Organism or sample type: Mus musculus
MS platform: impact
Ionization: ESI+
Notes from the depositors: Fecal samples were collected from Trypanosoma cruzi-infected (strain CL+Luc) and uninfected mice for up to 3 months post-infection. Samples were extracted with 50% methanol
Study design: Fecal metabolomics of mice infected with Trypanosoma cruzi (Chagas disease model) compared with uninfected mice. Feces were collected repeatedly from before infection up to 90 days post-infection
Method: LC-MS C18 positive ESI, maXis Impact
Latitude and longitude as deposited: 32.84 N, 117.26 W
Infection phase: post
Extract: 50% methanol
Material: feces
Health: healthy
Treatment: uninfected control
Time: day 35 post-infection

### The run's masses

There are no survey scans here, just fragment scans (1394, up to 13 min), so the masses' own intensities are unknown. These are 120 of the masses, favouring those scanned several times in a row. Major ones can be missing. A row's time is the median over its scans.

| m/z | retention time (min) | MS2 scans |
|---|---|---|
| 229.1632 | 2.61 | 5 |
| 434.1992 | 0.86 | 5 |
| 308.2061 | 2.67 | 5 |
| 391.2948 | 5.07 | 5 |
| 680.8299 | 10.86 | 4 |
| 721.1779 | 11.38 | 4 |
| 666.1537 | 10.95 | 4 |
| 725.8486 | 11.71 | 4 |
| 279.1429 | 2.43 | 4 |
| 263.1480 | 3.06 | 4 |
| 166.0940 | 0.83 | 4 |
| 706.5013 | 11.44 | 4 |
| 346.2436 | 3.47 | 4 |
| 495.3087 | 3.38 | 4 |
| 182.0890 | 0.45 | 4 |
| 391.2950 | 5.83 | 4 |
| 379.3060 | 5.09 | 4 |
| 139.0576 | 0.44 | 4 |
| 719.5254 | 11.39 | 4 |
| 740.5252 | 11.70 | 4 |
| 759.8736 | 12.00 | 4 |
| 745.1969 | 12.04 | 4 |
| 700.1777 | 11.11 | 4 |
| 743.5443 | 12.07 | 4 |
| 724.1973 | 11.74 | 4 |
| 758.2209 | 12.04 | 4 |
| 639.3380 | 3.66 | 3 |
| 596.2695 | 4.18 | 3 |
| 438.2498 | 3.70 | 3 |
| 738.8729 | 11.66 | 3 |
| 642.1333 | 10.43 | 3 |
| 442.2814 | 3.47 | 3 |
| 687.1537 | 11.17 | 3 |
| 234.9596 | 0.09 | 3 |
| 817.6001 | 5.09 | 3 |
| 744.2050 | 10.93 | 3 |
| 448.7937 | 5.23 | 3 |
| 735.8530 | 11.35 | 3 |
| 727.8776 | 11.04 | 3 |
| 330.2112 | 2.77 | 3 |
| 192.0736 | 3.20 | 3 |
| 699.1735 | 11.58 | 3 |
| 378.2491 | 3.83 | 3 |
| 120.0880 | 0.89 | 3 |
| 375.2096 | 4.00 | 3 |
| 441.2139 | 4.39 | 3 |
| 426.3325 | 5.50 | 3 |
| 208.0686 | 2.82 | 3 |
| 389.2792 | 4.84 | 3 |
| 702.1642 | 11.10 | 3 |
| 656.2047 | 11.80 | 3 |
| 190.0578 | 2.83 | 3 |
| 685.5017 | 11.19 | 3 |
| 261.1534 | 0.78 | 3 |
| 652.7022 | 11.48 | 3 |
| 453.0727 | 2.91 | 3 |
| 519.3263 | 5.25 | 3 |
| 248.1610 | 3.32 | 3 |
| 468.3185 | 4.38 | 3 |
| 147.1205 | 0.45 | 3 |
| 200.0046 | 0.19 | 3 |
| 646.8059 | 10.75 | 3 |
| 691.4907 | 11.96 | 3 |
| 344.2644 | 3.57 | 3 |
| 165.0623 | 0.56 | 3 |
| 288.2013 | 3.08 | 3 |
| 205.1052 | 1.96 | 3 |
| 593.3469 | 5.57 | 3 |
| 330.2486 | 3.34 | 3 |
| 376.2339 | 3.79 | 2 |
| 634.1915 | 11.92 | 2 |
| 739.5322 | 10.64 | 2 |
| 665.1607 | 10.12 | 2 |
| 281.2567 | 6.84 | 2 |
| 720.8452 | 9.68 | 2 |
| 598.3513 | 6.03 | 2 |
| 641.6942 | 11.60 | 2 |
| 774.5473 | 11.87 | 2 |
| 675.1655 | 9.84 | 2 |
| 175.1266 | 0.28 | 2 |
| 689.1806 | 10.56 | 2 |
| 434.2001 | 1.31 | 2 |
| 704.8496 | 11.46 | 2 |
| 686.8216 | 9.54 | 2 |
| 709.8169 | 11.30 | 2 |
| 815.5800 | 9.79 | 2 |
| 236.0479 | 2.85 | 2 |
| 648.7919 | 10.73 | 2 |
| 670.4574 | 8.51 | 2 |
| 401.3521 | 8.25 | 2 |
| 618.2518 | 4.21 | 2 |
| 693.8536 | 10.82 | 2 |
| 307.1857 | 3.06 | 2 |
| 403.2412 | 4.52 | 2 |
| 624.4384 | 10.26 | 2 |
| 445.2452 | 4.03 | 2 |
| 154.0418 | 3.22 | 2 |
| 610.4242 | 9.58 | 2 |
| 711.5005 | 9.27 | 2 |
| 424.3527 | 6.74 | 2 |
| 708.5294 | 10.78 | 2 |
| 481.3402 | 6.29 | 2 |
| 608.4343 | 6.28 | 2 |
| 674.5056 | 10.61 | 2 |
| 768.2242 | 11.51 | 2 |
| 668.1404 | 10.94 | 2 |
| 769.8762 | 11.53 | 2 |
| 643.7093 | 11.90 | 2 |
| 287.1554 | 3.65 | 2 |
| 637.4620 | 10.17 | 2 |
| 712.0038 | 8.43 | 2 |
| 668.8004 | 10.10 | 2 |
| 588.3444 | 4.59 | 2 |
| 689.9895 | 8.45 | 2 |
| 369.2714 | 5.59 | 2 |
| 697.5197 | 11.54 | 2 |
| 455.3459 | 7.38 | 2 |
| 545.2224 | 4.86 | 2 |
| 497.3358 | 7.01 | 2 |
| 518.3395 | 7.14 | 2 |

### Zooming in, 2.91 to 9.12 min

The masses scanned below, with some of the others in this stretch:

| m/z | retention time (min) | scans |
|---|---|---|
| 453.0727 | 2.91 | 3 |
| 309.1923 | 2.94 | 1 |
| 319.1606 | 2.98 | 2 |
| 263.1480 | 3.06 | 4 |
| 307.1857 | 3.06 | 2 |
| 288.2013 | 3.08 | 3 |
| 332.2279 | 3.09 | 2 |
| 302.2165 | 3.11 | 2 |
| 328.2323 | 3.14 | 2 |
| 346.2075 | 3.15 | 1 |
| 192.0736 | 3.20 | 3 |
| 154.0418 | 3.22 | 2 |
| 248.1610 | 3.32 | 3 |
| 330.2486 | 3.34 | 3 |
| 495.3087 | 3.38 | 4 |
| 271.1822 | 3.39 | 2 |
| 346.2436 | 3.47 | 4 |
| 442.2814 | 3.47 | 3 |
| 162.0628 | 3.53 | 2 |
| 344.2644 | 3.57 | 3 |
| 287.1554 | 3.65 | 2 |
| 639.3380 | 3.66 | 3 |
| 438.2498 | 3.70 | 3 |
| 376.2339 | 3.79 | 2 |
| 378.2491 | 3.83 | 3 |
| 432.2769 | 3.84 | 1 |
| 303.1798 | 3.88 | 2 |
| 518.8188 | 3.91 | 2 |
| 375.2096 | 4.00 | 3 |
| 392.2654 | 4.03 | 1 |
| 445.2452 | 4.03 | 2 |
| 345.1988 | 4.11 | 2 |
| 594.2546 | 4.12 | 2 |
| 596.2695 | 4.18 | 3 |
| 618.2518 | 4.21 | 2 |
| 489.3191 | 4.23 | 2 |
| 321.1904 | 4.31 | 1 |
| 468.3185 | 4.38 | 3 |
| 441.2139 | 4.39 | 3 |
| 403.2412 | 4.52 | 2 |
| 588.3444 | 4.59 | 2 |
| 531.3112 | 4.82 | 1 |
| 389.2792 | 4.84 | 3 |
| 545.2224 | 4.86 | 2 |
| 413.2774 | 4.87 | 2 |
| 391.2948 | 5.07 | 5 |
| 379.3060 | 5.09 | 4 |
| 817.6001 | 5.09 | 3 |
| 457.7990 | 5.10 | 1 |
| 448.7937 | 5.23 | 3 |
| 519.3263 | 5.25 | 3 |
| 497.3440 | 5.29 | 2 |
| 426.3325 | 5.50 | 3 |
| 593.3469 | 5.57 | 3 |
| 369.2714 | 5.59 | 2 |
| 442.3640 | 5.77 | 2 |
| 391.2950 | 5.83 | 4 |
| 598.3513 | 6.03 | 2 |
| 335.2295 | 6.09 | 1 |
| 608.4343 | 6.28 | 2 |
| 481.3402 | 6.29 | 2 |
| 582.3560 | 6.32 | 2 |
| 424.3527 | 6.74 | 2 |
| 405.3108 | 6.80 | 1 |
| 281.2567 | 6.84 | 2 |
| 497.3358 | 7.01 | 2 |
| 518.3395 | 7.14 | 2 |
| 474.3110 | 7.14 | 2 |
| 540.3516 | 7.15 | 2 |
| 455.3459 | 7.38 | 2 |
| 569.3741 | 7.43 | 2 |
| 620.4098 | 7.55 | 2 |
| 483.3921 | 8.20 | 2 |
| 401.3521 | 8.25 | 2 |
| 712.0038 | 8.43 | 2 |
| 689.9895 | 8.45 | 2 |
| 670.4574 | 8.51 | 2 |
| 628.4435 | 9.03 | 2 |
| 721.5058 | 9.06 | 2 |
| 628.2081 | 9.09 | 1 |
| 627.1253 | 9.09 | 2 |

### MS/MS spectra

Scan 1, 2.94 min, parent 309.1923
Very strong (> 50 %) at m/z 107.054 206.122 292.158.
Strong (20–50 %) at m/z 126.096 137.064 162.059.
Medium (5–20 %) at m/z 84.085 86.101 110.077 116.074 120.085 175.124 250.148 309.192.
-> Best ion formula, uncertain: C15H25N4O3+. A better scan would help confirm this. Some main peaks are unassigned, so the spectrum may be mixed.

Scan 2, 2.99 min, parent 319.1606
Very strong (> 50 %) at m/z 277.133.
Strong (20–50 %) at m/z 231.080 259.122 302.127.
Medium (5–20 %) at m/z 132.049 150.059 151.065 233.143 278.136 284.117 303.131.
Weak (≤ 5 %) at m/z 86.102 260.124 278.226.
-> Reads as metal adduct ion.

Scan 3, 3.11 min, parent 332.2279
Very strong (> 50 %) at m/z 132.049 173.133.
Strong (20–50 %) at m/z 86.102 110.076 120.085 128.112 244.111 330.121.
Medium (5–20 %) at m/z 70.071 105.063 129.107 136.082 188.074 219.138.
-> No formula scored well. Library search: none.

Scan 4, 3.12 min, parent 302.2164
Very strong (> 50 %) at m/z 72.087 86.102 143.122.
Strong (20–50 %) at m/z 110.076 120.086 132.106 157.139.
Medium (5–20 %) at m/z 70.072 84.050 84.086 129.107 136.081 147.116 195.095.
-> No formula scored well. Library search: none.

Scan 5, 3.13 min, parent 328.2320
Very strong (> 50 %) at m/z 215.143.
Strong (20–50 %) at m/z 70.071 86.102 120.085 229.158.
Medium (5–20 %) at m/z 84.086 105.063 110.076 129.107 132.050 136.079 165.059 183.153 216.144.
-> Best ion formula, uncertain: C14H34NO7+. This spectrum alone may not be enough to confirm it. Some main peaks are unassigned, so the spectrum may be mixed.

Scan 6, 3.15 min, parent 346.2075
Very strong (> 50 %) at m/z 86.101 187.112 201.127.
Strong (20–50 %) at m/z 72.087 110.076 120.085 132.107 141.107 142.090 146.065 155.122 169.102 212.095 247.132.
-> No formula scored well. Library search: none.

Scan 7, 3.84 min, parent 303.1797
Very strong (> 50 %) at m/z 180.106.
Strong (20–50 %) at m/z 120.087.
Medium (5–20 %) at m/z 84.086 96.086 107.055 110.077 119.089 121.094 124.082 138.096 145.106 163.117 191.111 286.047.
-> Best ion formula, uncertain: C11H23N6O4+. This spectrum alone may not be enough to confirm it. Some main peaks are unassigned, so the spectrum may be mixed.

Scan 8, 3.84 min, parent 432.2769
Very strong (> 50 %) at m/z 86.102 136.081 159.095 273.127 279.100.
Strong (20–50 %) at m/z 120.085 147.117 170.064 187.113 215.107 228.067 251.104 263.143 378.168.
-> Best ion formula, uncertain: C25H38NO5+. This spectrum alone may not be enough to confirm it. Some main peaks are unassigned, so the spectrum may be mixed.

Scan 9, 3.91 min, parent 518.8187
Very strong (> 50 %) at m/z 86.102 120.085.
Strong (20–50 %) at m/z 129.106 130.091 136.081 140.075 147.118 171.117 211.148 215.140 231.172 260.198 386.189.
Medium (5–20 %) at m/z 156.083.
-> By mass alone: 156.083 C11H10N+, 147.118 C11H15+. No formula scored well. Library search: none.

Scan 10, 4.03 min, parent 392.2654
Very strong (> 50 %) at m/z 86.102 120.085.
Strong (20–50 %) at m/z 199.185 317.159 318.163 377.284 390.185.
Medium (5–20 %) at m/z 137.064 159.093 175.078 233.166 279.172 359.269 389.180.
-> No formula scored well. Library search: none.

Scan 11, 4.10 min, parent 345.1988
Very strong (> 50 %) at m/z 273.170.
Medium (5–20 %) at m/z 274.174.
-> Formula candidates: C20H29N2OS+, score 0.12. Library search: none.

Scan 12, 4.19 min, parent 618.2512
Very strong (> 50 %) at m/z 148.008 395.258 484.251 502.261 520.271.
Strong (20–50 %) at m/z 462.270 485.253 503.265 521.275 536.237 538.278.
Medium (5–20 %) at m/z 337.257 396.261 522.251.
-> Losses from the precursor: H3PO4 to 520.271. Best ion formula, uncertain: C26H46NNaO10PS+.
Candidates for C26H46NO10PS [M+Na]+, with the chance of each:
- CC(CCC(=O)NCCS(=O)(=O)O)C1CCC2C3C(O)CC4CC(OP(=O)(O)O)CCC4(C)C3CC(O)C12C 15%
- something else 85%

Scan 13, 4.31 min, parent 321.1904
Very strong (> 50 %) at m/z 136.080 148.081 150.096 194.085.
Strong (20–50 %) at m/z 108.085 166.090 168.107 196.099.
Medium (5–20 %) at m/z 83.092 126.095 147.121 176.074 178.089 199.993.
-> No formula scored well. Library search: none.

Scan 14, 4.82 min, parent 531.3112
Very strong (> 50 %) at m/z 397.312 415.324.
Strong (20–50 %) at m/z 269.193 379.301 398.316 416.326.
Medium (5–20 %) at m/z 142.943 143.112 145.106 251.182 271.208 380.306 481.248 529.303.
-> Best ion formula, uncertain: C27H48O8P+. A better scan would help confirm this.

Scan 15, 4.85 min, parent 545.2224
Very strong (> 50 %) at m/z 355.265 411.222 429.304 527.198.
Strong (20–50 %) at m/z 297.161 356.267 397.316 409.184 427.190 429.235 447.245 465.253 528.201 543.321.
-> Losses from the precursor: HPO3 to 465.253, H3PO4 to 447.245. No formula scored well. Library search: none.

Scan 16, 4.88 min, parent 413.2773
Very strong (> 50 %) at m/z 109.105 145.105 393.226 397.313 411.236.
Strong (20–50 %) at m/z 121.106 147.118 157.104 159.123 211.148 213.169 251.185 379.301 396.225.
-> By mass alone: 147.118 C11H15+. No formula scored well. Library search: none.

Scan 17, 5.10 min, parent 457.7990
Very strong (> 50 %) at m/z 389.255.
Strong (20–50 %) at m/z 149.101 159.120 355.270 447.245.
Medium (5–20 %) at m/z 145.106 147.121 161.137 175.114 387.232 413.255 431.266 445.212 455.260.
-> No formula scored well. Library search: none.

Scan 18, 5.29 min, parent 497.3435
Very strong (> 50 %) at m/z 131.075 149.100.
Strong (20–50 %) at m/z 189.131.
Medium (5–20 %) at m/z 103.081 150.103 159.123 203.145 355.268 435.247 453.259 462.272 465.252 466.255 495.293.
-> Best ion formula, uncertain: C27H49N2O4S+. Another ion of the same compound would help confirm this.

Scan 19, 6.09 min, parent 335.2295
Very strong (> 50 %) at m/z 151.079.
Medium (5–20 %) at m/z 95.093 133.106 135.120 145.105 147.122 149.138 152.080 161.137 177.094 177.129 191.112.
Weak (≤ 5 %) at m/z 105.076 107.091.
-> Formula candidates: C17H35O4S+, score 0.20. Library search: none.

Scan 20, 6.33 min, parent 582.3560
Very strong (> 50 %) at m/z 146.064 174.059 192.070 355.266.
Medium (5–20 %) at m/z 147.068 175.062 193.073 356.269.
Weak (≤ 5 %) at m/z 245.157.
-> Best ion formula, uncertain: C30H50N3O6S+. What was isolated is the M+2 isotope of that ion.

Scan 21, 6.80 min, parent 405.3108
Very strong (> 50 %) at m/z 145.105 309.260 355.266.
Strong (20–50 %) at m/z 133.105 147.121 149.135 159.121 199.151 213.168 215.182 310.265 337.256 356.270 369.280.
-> Best ion formula, uncertain: C27H42NaO+. Another ion of the same compound would help confirm this. Some main peaks are unassigned, so the spectrum may be mixed.

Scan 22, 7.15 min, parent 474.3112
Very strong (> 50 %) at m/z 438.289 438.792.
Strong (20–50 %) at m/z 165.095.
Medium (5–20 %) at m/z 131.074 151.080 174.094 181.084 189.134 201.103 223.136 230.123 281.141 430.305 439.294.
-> Losses from the precursor: 2 H2O to 438.289. No formula scored well. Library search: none.

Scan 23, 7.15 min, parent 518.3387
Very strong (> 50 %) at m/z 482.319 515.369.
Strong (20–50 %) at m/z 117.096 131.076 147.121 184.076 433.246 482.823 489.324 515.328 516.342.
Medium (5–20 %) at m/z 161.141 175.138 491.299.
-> Losses from the precursor: 2 H2O to 482.319. By mass alone: 161.141 C6H17N4O+. No formula scored well. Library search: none.

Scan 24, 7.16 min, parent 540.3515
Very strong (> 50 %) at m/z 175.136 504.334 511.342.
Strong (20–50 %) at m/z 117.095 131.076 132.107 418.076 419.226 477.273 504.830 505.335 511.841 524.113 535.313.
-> Losses from the precursor: 2 H2O to 504.334. No formula scored well. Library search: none.

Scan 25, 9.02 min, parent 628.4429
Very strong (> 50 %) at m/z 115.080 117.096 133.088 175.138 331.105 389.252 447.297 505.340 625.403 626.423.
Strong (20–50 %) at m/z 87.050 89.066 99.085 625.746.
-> Reads as siloxane background ion. A better scan would help confirm this.

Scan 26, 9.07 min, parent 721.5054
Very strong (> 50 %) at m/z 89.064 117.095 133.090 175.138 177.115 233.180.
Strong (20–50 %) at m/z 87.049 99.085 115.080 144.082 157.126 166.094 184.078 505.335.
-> By mass alone: 144.082 C10H10N+. No formula scored well. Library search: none.

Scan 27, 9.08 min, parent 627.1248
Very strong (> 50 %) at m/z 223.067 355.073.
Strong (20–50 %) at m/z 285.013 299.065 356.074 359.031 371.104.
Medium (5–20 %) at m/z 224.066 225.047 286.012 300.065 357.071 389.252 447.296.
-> Reads as siloxane background ion.

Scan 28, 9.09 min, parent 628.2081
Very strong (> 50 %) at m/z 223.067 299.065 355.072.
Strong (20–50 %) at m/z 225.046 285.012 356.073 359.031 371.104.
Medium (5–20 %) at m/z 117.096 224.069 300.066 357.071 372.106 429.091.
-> Reads as siloxane background ion. A better scan would help confirm this.

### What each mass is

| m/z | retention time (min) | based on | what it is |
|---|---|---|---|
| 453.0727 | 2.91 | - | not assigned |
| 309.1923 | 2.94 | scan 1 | tentatively C15H25N4O3+ (the spectrum may be mixed) |
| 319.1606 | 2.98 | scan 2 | probably a metal adduct ion |
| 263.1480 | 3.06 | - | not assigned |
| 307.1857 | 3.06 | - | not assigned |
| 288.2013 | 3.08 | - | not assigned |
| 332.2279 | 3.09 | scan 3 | not assigned |
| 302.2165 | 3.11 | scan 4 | not assigned |
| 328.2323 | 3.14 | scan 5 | tentatively C14H34NO7+ (the spectrum may be mixed) |
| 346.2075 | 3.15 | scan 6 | not assigned |
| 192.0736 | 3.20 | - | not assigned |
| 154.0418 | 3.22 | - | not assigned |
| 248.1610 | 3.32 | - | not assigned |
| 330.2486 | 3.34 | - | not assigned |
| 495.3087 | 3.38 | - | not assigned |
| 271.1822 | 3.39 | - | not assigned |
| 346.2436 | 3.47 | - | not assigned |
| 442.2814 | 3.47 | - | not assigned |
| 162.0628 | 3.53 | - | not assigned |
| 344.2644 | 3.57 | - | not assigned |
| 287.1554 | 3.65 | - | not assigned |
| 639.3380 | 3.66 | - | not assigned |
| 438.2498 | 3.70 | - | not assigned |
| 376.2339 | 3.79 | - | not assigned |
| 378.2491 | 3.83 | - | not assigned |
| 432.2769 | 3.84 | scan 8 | tentatively C25H38NO5+ (the spectrum may be mixed) |
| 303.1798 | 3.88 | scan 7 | tentatively C11H23N6O4+ (the spectrum may be mixed) |
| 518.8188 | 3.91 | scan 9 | not assigned |
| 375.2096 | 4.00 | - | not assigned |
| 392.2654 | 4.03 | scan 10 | not assigned |
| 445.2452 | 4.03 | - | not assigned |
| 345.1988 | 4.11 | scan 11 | not assigned |
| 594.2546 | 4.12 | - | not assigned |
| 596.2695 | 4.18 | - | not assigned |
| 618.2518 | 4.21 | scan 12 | tentatively C26H46NNaO10PS+ |
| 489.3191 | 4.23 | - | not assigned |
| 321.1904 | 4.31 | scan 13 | not assigned |
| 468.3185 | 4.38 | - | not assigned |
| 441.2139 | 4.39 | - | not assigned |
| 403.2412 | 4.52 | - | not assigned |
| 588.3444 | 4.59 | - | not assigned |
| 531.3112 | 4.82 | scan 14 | tentatively C27H48O8P+ |
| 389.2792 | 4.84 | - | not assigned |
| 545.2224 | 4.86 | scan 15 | not assigned |
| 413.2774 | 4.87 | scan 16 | not assigned |
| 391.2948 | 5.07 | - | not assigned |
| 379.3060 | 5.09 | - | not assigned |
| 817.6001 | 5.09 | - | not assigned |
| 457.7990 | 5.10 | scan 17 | not assigned |
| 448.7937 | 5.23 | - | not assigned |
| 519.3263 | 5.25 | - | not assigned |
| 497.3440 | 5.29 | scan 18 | tentatively C27H49N2O4S+ |
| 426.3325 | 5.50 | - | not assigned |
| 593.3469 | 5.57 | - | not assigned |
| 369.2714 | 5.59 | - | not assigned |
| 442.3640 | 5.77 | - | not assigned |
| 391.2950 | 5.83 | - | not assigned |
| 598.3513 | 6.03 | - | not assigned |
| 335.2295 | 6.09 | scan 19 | not assigned |
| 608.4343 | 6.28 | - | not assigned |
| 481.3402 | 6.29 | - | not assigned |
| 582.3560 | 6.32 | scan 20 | perhaps an isotope peak of C30H50N3O6S+ |
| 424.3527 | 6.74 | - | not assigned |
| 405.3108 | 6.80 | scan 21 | tentatively C27H42NaO+ (the spectrum may be mixed) |
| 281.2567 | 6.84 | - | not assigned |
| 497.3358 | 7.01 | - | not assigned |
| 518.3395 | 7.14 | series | probably an ethoxylated polymer, in a series with steps of C2H4O |
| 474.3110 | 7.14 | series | probably an ethoxylated polymer, in a series with steps of C2H4O |
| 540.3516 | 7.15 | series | probably an ethoxylated polymer, in a series with steps of C2H4O |
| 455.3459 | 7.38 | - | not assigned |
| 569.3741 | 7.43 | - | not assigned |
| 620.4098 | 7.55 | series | probably an ethoxylated polymer, in a series with steps of C2H4O |
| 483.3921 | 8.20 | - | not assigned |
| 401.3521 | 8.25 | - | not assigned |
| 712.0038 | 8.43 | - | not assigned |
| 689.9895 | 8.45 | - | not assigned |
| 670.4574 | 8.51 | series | probably an ethoxylated polymer, in a series with steps of C2H4O |
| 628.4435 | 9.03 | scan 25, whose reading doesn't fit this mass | not assigned |
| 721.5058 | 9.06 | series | probably an ethoxylated polymer, in a series with steps of C2H4O |
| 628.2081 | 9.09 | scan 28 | probably a siloxane background ion |
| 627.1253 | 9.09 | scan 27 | probably a siloxane background ion |